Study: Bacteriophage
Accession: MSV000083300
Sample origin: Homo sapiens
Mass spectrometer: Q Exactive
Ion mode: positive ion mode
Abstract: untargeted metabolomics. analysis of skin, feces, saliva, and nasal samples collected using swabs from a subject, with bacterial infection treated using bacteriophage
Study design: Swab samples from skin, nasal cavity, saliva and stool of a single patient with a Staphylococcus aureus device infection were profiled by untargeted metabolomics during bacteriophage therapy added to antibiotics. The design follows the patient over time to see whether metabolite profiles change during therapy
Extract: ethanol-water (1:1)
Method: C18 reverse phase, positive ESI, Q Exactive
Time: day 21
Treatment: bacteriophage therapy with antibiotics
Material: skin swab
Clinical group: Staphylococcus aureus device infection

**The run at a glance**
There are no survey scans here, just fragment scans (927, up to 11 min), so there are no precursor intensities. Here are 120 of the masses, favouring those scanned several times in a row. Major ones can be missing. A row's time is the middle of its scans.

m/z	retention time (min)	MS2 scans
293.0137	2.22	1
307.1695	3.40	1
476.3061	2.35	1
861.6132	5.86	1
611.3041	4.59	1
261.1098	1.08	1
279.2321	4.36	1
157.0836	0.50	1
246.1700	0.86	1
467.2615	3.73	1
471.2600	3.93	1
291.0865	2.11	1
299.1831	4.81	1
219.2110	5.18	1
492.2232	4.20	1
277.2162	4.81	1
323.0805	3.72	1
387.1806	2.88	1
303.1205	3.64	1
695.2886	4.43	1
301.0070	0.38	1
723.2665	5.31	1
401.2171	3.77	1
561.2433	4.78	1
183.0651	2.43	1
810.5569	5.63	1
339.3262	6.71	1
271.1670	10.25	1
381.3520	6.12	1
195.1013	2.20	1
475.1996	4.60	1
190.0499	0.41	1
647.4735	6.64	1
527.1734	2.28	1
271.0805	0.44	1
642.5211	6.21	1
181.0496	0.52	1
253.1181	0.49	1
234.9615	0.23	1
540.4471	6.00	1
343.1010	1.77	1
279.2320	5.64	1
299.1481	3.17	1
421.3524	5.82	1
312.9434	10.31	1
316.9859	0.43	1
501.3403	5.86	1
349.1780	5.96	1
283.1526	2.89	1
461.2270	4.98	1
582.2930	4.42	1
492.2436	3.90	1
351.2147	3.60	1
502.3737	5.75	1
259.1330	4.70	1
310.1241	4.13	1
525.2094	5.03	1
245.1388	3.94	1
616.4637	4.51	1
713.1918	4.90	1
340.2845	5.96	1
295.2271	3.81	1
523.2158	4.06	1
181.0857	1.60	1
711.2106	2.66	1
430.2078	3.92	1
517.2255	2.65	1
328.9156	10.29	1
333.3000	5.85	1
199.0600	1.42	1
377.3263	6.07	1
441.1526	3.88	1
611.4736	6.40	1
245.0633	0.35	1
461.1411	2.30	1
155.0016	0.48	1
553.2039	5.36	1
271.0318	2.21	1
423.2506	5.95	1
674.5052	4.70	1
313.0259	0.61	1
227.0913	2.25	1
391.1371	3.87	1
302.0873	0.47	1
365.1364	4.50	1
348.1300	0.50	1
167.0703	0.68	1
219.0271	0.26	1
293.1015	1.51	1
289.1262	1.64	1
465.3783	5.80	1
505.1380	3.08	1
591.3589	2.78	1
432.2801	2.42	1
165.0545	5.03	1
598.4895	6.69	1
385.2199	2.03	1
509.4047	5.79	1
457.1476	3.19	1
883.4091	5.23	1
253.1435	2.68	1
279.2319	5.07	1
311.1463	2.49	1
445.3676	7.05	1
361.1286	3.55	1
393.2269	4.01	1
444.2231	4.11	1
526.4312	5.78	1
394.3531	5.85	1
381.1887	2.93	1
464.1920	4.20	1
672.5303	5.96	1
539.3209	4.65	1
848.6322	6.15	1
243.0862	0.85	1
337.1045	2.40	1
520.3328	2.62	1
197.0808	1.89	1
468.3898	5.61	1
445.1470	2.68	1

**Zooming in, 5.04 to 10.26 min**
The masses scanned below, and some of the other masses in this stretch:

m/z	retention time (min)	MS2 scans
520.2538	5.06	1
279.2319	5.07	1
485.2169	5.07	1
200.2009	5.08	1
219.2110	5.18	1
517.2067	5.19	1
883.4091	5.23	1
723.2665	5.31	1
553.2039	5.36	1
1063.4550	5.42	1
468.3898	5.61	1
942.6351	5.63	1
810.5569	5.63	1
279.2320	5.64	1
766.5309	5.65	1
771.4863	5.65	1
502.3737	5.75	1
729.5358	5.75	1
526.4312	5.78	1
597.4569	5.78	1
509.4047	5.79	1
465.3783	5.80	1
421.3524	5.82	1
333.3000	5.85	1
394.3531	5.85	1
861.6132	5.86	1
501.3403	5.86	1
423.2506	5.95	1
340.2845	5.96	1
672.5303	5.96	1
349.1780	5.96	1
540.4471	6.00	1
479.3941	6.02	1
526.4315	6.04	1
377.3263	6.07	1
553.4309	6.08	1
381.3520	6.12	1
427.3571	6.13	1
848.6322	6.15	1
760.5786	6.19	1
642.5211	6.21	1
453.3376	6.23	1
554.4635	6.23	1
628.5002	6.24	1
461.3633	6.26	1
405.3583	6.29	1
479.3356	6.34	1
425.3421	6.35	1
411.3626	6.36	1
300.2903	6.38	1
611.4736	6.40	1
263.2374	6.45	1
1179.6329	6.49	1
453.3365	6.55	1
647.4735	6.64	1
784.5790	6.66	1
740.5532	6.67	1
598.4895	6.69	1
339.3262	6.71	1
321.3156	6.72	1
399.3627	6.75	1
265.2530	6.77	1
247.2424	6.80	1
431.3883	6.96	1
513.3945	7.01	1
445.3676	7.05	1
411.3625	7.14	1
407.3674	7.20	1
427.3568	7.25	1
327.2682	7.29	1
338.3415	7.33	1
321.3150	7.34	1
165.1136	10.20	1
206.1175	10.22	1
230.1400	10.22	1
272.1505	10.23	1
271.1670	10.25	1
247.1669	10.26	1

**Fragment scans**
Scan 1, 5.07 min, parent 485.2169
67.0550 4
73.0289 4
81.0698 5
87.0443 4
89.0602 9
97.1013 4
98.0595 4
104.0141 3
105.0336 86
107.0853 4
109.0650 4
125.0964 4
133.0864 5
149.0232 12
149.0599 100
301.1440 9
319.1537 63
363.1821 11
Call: The ion is C27H33O8+. (p = 0.97).
Fragment ions: 363.1821: C20H27O6+; 319.1537: C18H23O5+; 301.1440: C18H21O4+; 149.0599: C9H9O2+; 149.0232: C8H5O3+; 125.0964: C8H13O+; 105.0336: C7H5O+; 97.1013: C7H13+; 87.0443: C4H7O2+; 81.0698: C6H9+; 73.0289: C3H5O2+

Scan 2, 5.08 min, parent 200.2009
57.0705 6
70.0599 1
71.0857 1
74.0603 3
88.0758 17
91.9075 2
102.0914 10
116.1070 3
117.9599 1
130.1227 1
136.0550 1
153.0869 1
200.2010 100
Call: Ion C12H26NO+, likely [M+H]+ of C12H25NO; structure open. (p = 0.97). Class: Fatty Acyls.
Structure candidates for C12H25NO [M+H]+, most likely first: Dodecanamide, CCCCCCCCCCCC(N)=O 38%; N,N-Dimethyldecanamide, CCCCCCCCCC(=O)N(C)C 6%; none of these 56%
Fragment ions: 200.2010: C12H26NO+ precursor; 130.1227: C7H16NO+; 116.1070: C6H14NO+; 102.0914: C5H12NO+; 88.0758: C4H10NO+; 74.0603: C3H8NO+; 71.0857: C5H11+; 57.0705: C4H9+

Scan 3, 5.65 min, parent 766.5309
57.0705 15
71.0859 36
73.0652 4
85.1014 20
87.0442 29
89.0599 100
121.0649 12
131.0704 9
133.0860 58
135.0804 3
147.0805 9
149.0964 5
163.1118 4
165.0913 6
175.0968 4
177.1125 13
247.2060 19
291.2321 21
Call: [M+NH4]+ of C39H72O13; a weak lead is CCCCCCCCCc1ccc(OCCOCCOCCOCCOCCOCCOCCOCCOCCOCCOCCOCCO)cc1 or something close to it. (p = 0.52).
Structure candidates for C39H72O13 [M+NH4]+, most likely first: CCCCCCCCCc1ccc(OCCOCCOCCOCCOCCOCCOCCOCCOCCOCCOCCOCCO)cc1 33%; CCCCCCC(C)(C)c1ccc(OCCOCCOCCOCCOCCOCCOCCOCCOCCOCCOCCOCCO)cc1 4%; none of these 63%
Fragment ions: 291.2321: C19H31O2+; 247.2060: C17H27O+; 177.1125: C8H17O4+; 165.0913: C10H13O2+; 149.0964: C10H13O+; 147.0805: C10H11O+; 133.0860: C6H13O3+; 131.0704: C6H11O3+; 121.0649: C8H9O+; 89.0599: C4H9O2+; 87.0442: C4H7O2+; 85.1014: C6H13+; 71.0859: C5H11+; 57.0705: C4H9+

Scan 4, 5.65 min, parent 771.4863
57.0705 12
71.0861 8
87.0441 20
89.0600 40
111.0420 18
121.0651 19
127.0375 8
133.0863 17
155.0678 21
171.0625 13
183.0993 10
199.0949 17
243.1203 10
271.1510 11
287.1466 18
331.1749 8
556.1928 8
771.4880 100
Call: Appears at about the same time as scan 3, and the two masses fit one molecule, C39H72O13, as [M+NH4]+ there and [M+Na]+ here. The ion is then C39H72NaO13+.
Structure candidates for C39H72O13 [M+Na]+, most likely first: CCCCCCC(C)(C)c1ccc(OCCOCCOCCOCCOCCOCCOCCOCCOCCOCCOCCOCCO)cc1 13%; CCCCCCCCCc1ccc(OCCOCCOCCOCCOCCOCCOCCOCCOCCOCCOCCOCCO)cc1 11%; none of these 76%
Fragment ions: 771.4880: C39H72NaO13+ precursor; 331.1749: C16H27O7+; 287.1466: C12H24NaO6+; 271.1510: C12H24NaO5+; 243.1203: C10H20NaO5+; 199.0949: C8H16NaO4+; 183.0993: C8H16NaO3+; 171.0625: C6H12NaO4+; 155.0678: C6H12NaO3+; 133.0863: C6H13O3+; 127.0375: C4H8NaO3+; 121.0651: C8H9O+; 111.0420: C4H8NaO2+; 89.0600: C4H9O2+; 87.0441: C4H7O2+; 71.0861: C5H11+; 57.0705: C4H9+

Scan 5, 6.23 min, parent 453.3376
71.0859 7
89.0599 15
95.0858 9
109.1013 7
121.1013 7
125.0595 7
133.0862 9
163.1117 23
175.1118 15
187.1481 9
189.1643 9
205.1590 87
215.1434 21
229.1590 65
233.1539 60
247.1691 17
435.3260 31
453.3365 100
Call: The ion is C30H45O3+. (p = 0.92).
Fragment ions: 453.3365: C30H45O3+ precursor; 435.3260: C30H43O2+; 247.1691: C16H23O2+; 233.1539: C15H21O2+; 229.1590: C16H21O+; 215.1434: C15H19O+; 205.1590: C14H21O+; 189.1643: C14H21+; 187.1481: C14H19+; 175.1118: C12H15O+; 163.1117: C11H15O+; 125.0595: C7H9O2+; 121.1013: C9H13+; 109.1013: C8H13+; 95.0858: C7H11+; 71.0859: C5H11+

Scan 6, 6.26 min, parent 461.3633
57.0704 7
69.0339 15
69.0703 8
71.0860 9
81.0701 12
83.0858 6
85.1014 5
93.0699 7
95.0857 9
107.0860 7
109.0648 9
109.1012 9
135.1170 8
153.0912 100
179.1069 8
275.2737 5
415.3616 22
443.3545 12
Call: The ion is C29H49O4+. (p = 0.99).
Fragment ions: 275.2737: C20H35+; 179.1069: C11H15O2+; 153.0912: C9H13O2+; 135.1170: C10H15+; 109.1012: C8H13+; 109.0648: C7H9O+; 107.0860: C8H11+; 95.0857: C7H11+; 93.0699: C7H9+; 85.1014: C6H13+; 83.0858: C6H11+; 81.0701: C6H9+; 71.0860: C5H11+; 69.0703: C5H9+; 69.0339: C4H5O+; 57.0704: C4H9+

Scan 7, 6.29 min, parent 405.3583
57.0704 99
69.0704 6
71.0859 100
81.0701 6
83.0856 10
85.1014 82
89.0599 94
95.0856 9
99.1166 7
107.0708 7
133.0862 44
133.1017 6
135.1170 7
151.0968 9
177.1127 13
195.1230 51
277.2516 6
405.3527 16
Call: Ion C23H49O5+, likely [M+H]+ of C23H48O5; structure open. (p = 0.97). Class: Organooxygen compounds.
Fragment ions: 195.1230: C8H19O5+; 151.0968: C6H15O4+; 135.1170: C10H15+; 133.1017: C10H13+; 107.0708: C4H11O3+; 99.1166: C7H15+; 95.0856: C7H11+; 85.1014: C6H13+; 83.0856: C6H11+; 81.0701: C6H9+; 71.0859: C5H11+; 69.0704: C5H9+; 57.0704: C4H9+

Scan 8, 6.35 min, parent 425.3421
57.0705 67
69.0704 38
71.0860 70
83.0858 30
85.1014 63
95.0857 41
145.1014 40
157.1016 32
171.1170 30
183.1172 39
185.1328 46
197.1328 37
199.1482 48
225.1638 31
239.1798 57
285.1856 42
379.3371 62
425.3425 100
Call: The ion is C29H45O2+. (p = 0.93).
Fragment ions: 425.3425: C29H45O2+ precursor; 379.3371: C28H43+; 285.1856: C19H25O2+; 239.1798: C18H23+; 225.1638: C17H21+; 199.1482: C15H19+; 197.1328: C15H17+; 185.1328: C14H17+; 183.1172: C14H15+; 171.1170: C13H15+; 157.1016: C12H13+; 145.1014: C11H13+; 95.0857: C7H11+; 85.1014: C6H13+; 83.0858: C6H11+; 71.0860: C5H11+; 69.0704: C5H9+; 57.0705: C4H9+

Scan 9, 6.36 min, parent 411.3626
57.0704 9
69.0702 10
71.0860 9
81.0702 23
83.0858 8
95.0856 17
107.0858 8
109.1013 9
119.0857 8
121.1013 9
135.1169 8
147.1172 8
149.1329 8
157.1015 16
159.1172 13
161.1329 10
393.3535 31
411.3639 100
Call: The ion is C29H47O+. (p = 1.00). Class: Steroids and steroid derivatives.
Fragment ions: 411.3639: C29H47O+ precursor; 393.3535: C29H45+; 161.1329: C12H17+; 159.1172: C12H15+; 157.1015: C12H13+; 149.1329: C11H17+; 147.1172: C11H15+; 135.1169: C10H15+; 121.1013: C9H13+; 119.0857: C9H11+; 109.1013: C8H13+; 107.0858: C8H11+; 95.0856: C7H11+; 83.0858: C6H11+; 81.0702: C6H9+; 71.0860: C5H11+; 69.0702: C5H9+; 57.0704: C4H9+

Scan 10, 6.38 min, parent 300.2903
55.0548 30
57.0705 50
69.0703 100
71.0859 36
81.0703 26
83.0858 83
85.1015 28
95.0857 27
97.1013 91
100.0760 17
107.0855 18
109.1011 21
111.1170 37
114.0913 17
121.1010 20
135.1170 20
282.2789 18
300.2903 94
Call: The ion is C18H38NO2+. (p = 1.00). Class: Fatty Acyls.
Fragment ions: 300.2903: C18H38NO2+ precursor; 282.2789: C18H36NO+; 135.1170: C10H15+; 121.1010: C9H13+; 114.0913: C6H12NO+; 111.1170: C8H15+; 109.1011: C8H13+; 107.0855: C8H11+; 100.0760: C5H10NO+; 97.1013: C7H13+; 95.0857: C7H11+; 85.1015: C6H13+; 83.0858: C6H11+; 81.0703: C6H9+; 71.0859: C5H11+; 69.0703: C5H9+; 57.0705: C4H9+; 55.0548: C4H7+

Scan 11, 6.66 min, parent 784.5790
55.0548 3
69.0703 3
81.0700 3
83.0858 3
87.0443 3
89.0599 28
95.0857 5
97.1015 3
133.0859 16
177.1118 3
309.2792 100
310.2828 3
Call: Ion C40H82NO13+, likely [M+NH4]+ of C40H78O13; structure open. (p = 0.97).
Structure candidates for C40H78O13 [M+NH4]+, most likely first: CCCCCCCCC=CCCCCCCCC(=O)OCCOCCOCCOCCOCCOCCOCCOCCOCCOCCOCCO (in silico) 20%; none of these 80%
Fragment ions: 309.2792: C20H37O2+; 133.0859: C6H13O3+; 95.0857: C7H11+; 89.0599: C4H9O2+

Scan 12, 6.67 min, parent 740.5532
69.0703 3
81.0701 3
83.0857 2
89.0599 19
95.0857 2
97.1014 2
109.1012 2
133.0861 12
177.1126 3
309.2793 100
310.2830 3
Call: Ion C38H78NO12+, likely [M+NH4]+ of C38H74O12; structure open. (p = 1.00). Class: Fatty Acyls.
Structure candidates for C38H74O12 [M+NH4]+, most likely first: CCCCCCCCC=CCCCCCCCC(=O)OCCOCCOCCOCCOCCOCCOCCOCCOCCOCCO (in silico) 22%; none of these 78%
Fragment ions: 309.2793: C20H37O2+; 133.0861: C6H13O3+; 89.0599: C4H9O2+

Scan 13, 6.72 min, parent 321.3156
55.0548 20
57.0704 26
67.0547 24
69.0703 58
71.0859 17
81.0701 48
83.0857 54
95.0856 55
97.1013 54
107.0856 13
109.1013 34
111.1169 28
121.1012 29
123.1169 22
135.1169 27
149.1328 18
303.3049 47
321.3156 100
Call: The ion is C22H41O+. (p = 1.00). Class: Fatty Acyls.
Fragment ions: 321.3156: C22H41O+ precursor; 303.3049: C22H39+; 149.1328: C11H17+; 135.1169: C10H15+; 123.1169: C9H15+; 121.1012: C9H13+; 111.1169: C8H15+; 109.1013: C8H13+; 107.0856: C8H11+; 97.1013: C7H13+; 95.0856: C7H11+; 83.0857: C6H11+; 81.0701: C6H9+; 71.0859: C5H11+; 69.0703: C5H9+; 67.0547: C5H7+; 57.0704: C4H9+; 55.0548: C4H7+

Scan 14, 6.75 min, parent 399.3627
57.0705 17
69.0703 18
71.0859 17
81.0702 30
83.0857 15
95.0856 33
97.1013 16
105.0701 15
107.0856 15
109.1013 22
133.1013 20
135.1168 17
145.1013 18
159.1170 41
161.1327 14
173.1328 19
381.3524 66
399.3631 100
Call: Level 3: related to the [M+H-H2O]+ ion of 7alpha-Hydroxycholesterol, CC(C)CCCC(C)C1CCC2C3C(O)C=C4CC(O)CCC4(C)C3CCC12C, with +CH2 (+14.0157 Da). That gives C28H47O+. Probably one more CH2 (methylated form or homolog); the site is not known.
Fragment ions: 399.3631: C28H47O+ precursor; 381.3524: C28H45+; 173.1328: C13H17+; 161.1327: C12H17+; 159.1170: C12H15+; 145.1013: C11H13+; 135.1168: C10H15+; 133.1013: C10H13+; 109.1013: C8H13+; 107.0856: C8H11+; 105.0701: C8H9+; 97.1013: C7H13+; 95.0856: C7H11+; 83.0857: C6H11+; 81.0702: C6H9+; 71.0859: C5H11+; 69.0703: C5H9+; 57.0705: C4H9+

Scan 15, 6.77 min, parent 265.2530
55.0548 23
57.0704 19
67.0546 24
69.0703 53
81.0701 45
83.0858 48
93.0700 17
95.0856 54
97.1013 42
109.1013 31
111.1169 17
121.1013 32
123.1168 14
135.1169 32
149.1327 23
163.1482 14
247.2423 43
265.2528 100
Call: The ion is C18H33O+. (p = 1.00). Class: Fatty Acyls.
Fragment ions: 265.2528: C18H33O+ precursor; 247.2423: C18H31+; 163.1482: C12H19+; 149.1327: C11H17+; 135.1169: C10H15+; 123.1168: C9H15+; 121.1013: C9H13+; 111.1169: C8H15+; 109.1013: C8H13+; 97.1013: C7H13+; 95.0856: C7H11+; 93.0700: C7H9+; 83.0858: C6H11+; 81.0701: C6H9+; 69.0703: C5H9+; 67.0546: C5H7+; 57.0704: C4H9+; 55.0548: C4H7+

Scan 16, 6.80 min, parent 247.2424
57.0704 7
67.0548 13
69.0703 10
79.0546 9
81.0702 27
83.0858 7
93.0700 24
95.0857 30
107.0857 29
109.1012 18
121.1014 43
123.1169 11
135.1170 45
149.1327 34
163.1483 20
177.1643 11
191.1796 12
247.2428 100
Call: The ion is C18H31+. (p = 1.00).
Fragment ions: 247.2428: C18H31+ precursor; 191.1796: C14H23+; 177.1643: C13H21+; 163.1483: C12H19+; 149.1327: C11H17+; 135.1170: C10H15+; 123.1169: C9H15+; 121.1014: C9H13+; 109.1012: C8H13+; 107.0857: C8H11+; 95.0857: C7H11+; 93.0700: C7H9+; 83.0858: C6H11+; 81.0702: C6H9+; 79.0546: C6H7+; 69.0703: C5H9+; 67.0548: C5H7+; 57.0704: C4H9+

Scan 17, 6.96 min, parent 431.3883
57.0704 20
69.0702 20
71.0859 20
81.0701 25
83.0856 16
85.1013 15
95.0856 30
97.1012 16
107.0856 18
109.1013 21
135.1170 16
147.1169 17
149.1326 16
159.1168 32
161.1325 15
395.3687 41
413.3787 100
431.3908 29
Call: Ion C29H51O2+, likely [M+H]+ of C29H50O2; structure open. (p = 0.95). Class: Steroids and steroid derivatives.
Structure candidates for C29H50O2 [M+H]+, most likely first: Stigmast-4-ene-3,6-diol, CCC(CCC(C)C1CCC2C3CC(O)C4=CC(O)CCC4(C)C3CCC12C)C(C)C 19%; CCC(CCC(C)C1CCC2C3CC4OC45CC(O)CCC5(C)C3CCC12C)C(C)C 4%; 24-Ethylcholest-14-ene-3,16-diol, CCC(CCC(C)C1C(O)C=C2C3CCC4CC(O)CCC4(C)C3CCC21C)C(C)C 4%; none of these 73%
Fragment ions: 431.3908: C29H51O2+ precursor; 413.3787: C29H49O+; 395.3687: C29H47+; 161.1325: C12H17+; 159.1168: C12H15+; 149.1326: C11H17+; 147.1169: C11H15+; 135.1170: C10H15+; 109.1013: C8H13+; 107.0856: C8H11+; 97.1012: C7H13+; 95.0856: C7H11+; 85.1013: C6H13+; 83.0856: C6H11+; 81.0701: C6H9+; 71.0859: C5H11+; 69.0702: C5H9+; 57.0704: C4H9+

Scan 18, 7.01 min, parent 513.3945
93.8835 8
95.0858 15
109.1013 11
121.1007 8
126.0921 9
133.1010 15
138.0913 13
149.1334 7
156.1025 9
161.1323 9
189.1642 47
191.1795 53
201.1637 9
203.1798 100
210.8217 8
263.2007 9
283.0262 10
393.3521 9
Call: The ion is C33H53O4+. (p = 1.00). Class: Prenol lipids.
Fragment ions: 393.3521: C29H45+; 263.2007: C17H27O2+; 203.1798: C15H23+; 201.1637: C15H21+; 191.1795: C14H23+; 189.1642: C14H21+; 161.1323: C12H17+; 149.1334: C11H17+; 133.1010: C10H13+; 121.1007: C9H13+; 109.1013: C8H13+; 95.0858: C7H11+

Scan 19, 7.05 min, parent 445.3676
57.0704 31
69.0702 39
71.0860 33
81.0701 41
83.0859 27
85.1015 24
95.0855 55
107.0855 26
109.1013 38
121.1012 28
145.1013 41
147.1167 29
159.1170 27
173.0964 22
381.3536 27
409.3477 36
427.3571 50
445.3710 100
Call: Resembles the [M+H-H2O]+ spectrum of cholestan-6-oxo-3,5-diol (LMST01010126) (CC(C)CCCC(C)C1CCC2C3CC(=O)C4(O)CC(O)CCC4(C)C3CCC12C, m/z 401.3414); the precursor differs by +C2H4O. That gives C29H49O3+. The scaffold is a hypothesis.
Fragment ions: 445.3710: C29H49O3+ precursor; 427.3571: C29H47O2+; 409.3477: C29H45O+; 159.1170: C12H15+; 147.1167: C11H15+; 145.1013: C11H13+; 121.1012: C9H13+; 109.1013: C8H13+; 107.0855: C8H11+; 95.0855: C7H11+; 83.0859: C6H11+; 81.0701: C6H9+; 71.0860: C5H11+; 69.0702: C5H9+; 57.0704: C4H9+

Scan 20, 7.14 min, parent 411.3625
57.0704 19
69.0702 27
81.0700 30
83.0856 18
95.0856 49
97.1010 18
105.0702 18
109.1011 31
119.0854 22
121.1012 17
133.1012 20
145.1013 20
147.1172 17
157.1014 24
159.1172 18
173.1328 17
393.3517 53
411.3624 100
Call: Level 3: related to the [M+H-H2O]+ ion of 7alpha-Hydroxycholesterol, CC(C)CCCC(C)C1CCC2C3C(O)C=C4CC(O)CCC4(C)C3CCC12C, with +C2H2 (+26.0157 Da). Ion formula C29H47O+. Reads as C2H2 more (two carbons and a double bond). The formula is firmer than the structure.
Fragment ions: 411.3624: C29H47O+ precursor; 393.3517: C29H45+; 173.1328: C13H17+; 159.1172: C12H15+; 157.1014: C12H13+; 147.1172: C11H15+; 145.1013: C11H13+; 133.1012: C10H13+; 121.1012: C9H13+; 119.0854: C9H11+; 109.1011: C8H13+; 105.0702: C8H9+; 97.1010: C7H13+; 95.0856: C7H11+; 83.0856: C6H11+; 81.0700: C6H9+; 69.0702: C5H9+; 57.0704: C4H9+

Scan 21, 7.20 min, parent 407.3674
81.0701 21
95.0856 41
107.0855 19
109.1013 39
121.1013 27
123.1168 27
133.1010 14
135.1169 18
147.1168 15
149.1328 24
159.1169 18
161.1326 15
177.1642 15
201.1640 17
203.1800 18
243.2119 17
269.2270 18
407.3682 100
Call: The ion is C30H47+. (p = 0.97).
Fragment ions: 407.3682: C30H47+ precursor; 269.2270: C20H29+; 243.2119: C18H27+; 203.1800: C15H23+; 201.1640: C15H21+; 177.1642: C13H21+; 161.1326: C12H17+; 159.1169: C12H15+; 149.1328: C11H17+; 147.1168: C11H15+; 135.1169: C10H15+; 133.1010: C10H13+; 123.1168: C9H15+; 121.1013: C9H13+; 109.1013: C8H13+; 107.0855: C8H11+; 95.0856: C7H11+; 81.0701: C6H9+

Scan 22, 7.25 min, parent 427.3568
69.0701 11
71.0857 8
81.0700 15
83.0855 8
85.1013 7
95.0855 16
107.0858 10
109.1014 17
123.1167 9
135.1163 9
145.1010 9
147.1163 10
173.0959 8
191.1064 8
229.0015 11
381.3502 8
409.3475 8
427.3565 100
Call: The ion is C29H47O2+. (p = 0.99).
Fragment ions: 427.3565: C29H47O2+ precursor; 409.3475: C29H45O+; 191.1064: C12H15O2+; 173.0959: C12H13O+; 147.1163: C11H15+; 145.1010: C11H13+; 135.1163: C10H15+; 123.1167: C9H15+; 109.1014: C8H13+; 107.0858: C8H11+; 95.0855: C7H11+; 85.1013: C6H13+; 83.0855: C6H11+; 81.0700: C6H9+; 71.0857: C5H11+; 69.0701: C5H9+

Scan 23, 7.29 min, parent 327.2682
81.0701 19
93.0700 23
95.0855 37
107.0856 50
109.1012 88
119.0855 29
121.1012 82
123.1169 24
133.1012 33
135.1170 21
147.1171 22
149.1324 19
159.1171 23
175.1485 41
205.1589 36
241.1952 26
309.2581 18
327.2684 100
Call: The ion is C23H35O+. (p = 0.99).
Fragment ions: 327.2684: C23H35O+ precursor; 309.2581: C23H33+; 241.1952: C18H25+; 205.1589: C14H21O+; 175.1485: C13H19+; 159.1171: C12H15+; 149.1324: C11H17+; 147.1171: C11H15+; 135.1170: C10H15+; 133.1012: C10H13+; 123.1169: C9H15+; 121.1012: C9H13+; 119.0855: C9H11+; 109.1012: C8H13+; 107.0856: C8H11+; 95.0855: C7H11+; 93.0700: C7H9+; 81.0701: C6H9+

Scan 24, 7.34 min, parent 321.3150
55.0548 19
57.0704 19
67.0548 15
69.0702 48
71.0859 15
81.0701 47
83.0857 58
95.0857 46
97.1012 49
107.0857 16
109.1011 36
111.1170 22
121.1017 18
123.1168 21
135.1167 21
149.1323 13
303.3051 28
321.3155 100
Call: The ion is C22H41O+. (p = 1.00). Class: Fatty Acyls.
Fragment ions: 321.3155: C22H41O+ precursor; 303.3051: C22H39+; 149.1323: C11H17+; 135.1167: C10H15+; 123.1168: C9H15+; 121.1017: C9H13+; 111.1170: C8H15+; 109.1011: C8H13+; 107.0857: C8H11+; 97.1012: C7H13+; 95.0857: C7H11+; 83.0857: C6H11+; 81.0701: C6H9+; 71.0859: C5H11+; 69.0702: C5H9+; 67.0548: C5H7+; 57.0704: C4H9+; 55.0548: C4H7+

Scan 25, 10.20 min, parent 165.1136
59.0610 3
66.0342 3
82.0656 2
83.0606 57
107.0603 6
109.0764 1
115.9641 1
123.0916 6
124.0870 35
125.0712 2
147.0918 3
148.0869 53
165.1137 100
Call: The ion is C8H13N4+. (p = 1.00).
Fragment ions: 165.1137: C8H13N4+ precursor; 148.0869: C8H10N3+; 124.0870: C6H10N3+; 123.0916: C7H11N2+; 107.0603: C6H7N2+; 83.0606: C4H7N2+; 66.0342: C4H4N+; 59.0610: C2H7N2+

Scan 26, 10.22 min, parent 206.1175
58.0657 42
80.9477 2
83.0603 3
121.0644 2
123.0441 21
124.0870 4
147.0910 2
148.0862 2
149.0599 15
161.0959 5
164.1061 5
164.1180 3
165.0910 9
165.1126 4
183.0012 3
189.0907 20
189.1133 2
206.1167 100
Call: The ion is C12H16NO2+. (p = 0.99).
Fragment ions: 206.1167: C12H16NO2+ precursor; 189.0907: C12H13O2+; 165.0910: C10H13O2+; 161.0959: C11H13O+; 149.0599: C9H9O2+; 123.0441: C7H7O2+; 121.0644: C8H9O+; 58.0657: C3H8N+

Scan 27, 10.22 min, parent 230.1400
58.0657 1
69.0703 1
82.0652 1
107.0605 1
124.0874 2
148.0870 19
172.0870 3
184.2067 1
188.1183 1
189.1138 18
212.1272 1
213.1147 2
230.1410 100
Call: The ion is C12H16N5+. (p = 1.00). Class: Diazines.
Fragment ions: 230.1410: C12H16N5+ precursor; 213.1147: C12H13N4+; 189.1138: C10H13N4+; 188.1183: C11H14N3+; 172.0870: C10H10N3+; 148.0870: C8H10N3+; 124.0874: C6H10N3+; 107.0605: C6H7N2+; 69.0703: C5H9+

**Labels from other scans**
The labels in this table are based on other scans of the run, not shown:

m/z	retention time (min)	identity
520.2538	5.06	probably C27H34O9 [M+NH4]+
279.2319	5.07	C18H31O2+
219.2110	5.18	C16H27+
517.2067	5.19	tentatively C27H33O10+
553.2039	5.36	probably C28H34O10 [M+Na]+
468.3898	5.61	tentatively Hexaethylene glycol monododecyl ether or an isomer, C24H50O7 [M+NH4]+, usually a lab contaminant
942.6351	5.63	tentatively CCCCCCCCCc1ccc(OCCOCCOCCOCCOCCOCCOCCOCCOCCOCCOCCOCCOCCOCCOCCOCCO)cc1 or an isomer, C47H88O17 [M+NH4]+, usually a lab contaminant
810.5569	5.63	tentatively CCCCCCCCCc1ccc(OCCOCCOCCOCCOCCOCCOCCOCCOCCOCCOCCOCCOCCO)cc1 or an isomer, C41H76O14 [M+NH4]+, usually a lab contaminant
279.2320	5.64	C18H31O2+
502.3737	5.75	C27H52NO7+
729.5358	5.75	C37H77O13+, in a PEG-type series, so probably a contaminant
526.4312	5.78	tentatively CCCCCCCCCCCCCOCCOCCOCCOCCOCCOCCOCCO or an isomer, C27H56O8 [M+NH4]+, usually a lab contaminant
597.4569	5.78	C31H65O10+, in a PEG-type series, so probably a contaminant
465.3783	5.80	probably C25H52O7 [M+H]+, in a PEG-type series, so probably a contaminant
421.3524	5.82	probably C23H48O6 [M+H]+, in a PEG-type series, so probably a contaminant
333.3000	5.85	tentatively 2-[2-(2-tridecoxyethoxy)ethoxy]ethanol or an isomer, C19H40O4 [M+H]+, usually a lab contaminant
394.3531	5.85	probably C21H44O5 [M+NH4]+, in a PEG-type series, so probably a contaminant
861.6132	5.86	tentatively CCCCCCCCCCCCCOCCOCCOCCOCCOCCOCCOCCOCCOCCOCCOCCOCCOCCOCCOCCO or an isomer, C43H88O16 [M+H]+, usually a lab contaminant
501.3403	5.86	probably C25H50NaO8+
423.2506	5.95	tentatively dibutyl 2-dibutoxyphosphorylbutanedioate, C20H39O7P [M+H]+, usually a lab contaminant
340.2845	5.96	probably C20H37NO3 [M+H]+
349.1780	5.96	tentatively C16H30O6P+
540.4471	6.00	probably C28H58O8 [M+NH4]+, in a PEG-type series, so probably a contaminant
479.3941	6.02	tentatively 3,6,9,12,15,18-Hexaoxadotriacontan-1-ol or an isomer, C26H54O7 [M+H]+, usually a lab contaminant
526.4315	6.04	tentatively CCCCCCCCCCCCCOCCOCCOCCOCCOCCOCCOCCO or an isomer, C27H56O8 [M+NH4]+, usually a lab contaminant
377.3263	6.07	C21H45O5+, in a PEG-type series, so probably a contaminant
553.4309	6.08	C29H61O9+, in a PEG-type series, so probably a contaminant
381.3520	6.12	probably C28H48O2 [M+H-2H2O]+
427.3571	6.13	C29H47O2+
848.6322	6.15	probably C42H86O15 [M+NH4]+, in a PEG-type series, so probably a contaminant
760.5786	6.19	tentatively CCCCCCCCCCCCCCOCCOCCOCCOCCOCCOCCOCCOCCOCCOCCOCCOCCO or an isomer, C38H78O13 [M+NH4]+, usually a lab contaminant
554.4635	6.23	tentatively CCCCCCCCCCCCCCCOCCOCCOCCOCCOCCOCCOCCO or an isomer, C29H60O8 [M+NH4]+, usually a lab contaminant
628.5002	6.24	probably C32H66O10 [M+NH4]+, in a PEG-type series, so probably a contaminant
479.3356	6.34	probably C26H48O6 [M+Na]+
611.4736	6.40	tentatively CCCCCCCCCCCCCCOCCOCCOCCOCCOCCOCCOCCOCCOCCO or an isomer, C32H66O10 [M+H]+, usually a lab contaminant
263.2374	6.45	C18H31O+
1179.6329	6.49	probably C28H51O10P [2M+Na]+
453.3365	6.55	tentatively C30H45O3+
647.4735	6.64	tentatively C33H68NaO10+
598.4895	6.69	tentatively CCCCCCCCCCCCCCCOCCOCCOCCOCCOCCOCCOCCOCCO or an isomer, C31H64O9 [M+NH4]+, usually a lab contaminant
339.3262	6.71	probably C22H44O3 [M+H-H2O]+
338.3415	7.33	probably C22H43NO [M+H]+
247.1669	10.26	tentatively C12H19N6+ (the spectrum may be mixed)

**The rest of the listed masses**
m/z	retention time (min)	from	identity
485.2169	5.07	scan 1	C27H33O8+
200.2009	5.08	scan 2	probably C12H25NO [M+H]+
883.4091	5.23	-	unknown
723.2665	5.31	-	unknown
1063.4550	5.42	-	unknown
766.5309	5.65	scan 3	tentatively CCCCCCCCCc1ccc(OCCOCCOCCOCCOCCOCCOCCOCCOCCOCCOCCOCCO)cc1 or an isomer, C39H72O13 [M+NH4]+, usually a lab contaminant
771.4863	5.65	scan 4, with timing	probably [M+Na]+ of the molecule that gives 766.5309 (C39H72O13), usually a lab contaminant
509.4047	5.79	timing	probably [M+H]+ of the molecule that gives 526.4312 (tentatively CCCCCCCCCCCCCOCCOCCOCCOCCOCCOCCOCCO or an isomer), usually a lab contaminant
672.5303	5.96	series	likely a PEG-type polymer or detergent, in a series with steps of C2H4O
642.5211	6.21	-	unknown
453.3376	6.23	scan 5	C30H45O3+
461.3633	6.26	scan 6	C29H49O4+
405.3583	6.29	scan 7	probably C23H48O5 [M+H]+
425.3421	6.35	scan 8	C29H45O2+
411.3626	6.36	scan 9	C29H47O+
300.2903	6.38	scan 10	C18H38NO2+
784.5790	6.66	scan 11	probably C40H78O13 [M+NH4]+
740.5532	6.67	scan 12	probably C38H74O12 [M+NH4]+
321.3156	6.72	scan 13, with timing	probably [M+H-2H2O]+ of the molecule that gives 339.3262 (C22H44O3)
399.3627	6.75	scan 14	C28H47O+
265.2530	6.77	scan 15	C18H33O+
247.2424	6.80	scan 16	C18H31+
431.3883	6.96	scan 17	probably C29H50O2 [M+H]+
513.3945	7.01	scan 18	C33H53O4+
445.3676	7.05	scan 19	C29H49O3+
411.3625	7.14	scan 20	C29H47O+
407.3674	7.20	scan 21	C30H47+
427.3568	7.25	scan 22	C29H47O2+
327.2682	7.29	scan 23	C23H35O+
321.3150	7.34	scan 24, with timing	probably [M+H-NH3]+ of the molecule that gives 338.3415 (C22H43NO)
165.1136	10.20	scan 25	C8H13N4+
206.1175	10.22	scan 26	C12H16NO2+
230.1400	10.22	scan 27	C12H16N5+
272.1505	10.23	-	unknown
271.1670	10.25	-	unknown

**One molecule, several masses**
- At 5.65 min, 2 masses probably come from one molecule, tentatively CCCCCCCCCc1ccc(OCCOCCOCCOCCOCCOCCOCCOCCOCCOCCOCCOCCO)cc1 or an isomer (C39H72O13), usually a lab contaminant: 766.5309 [M+NH4]+ and 771.4863 [M+Na]+.
- At 5.78 min, 2 masses probably come from one molecule, tentatively CCCCCCCCCCCCCOCCOCCOCCOCCOCCOCCOCCO or an isomer (C27H56O8), usually a lab contaminant: 526.4312 [M+NH4]+ and 509.4047 [M+H]+.
- At 6.71 min, 2 masses probably come from one molecule, C22H44O3: 339.3262 [M+H-H2O]+ and 321.3156 [M+H-2H2O]+.
- At 7.33 min, 2 masses probably come from one molecule, C22H43NO: 338.3415 [M+H]+ and 321.3150 [M+H-NH3]+.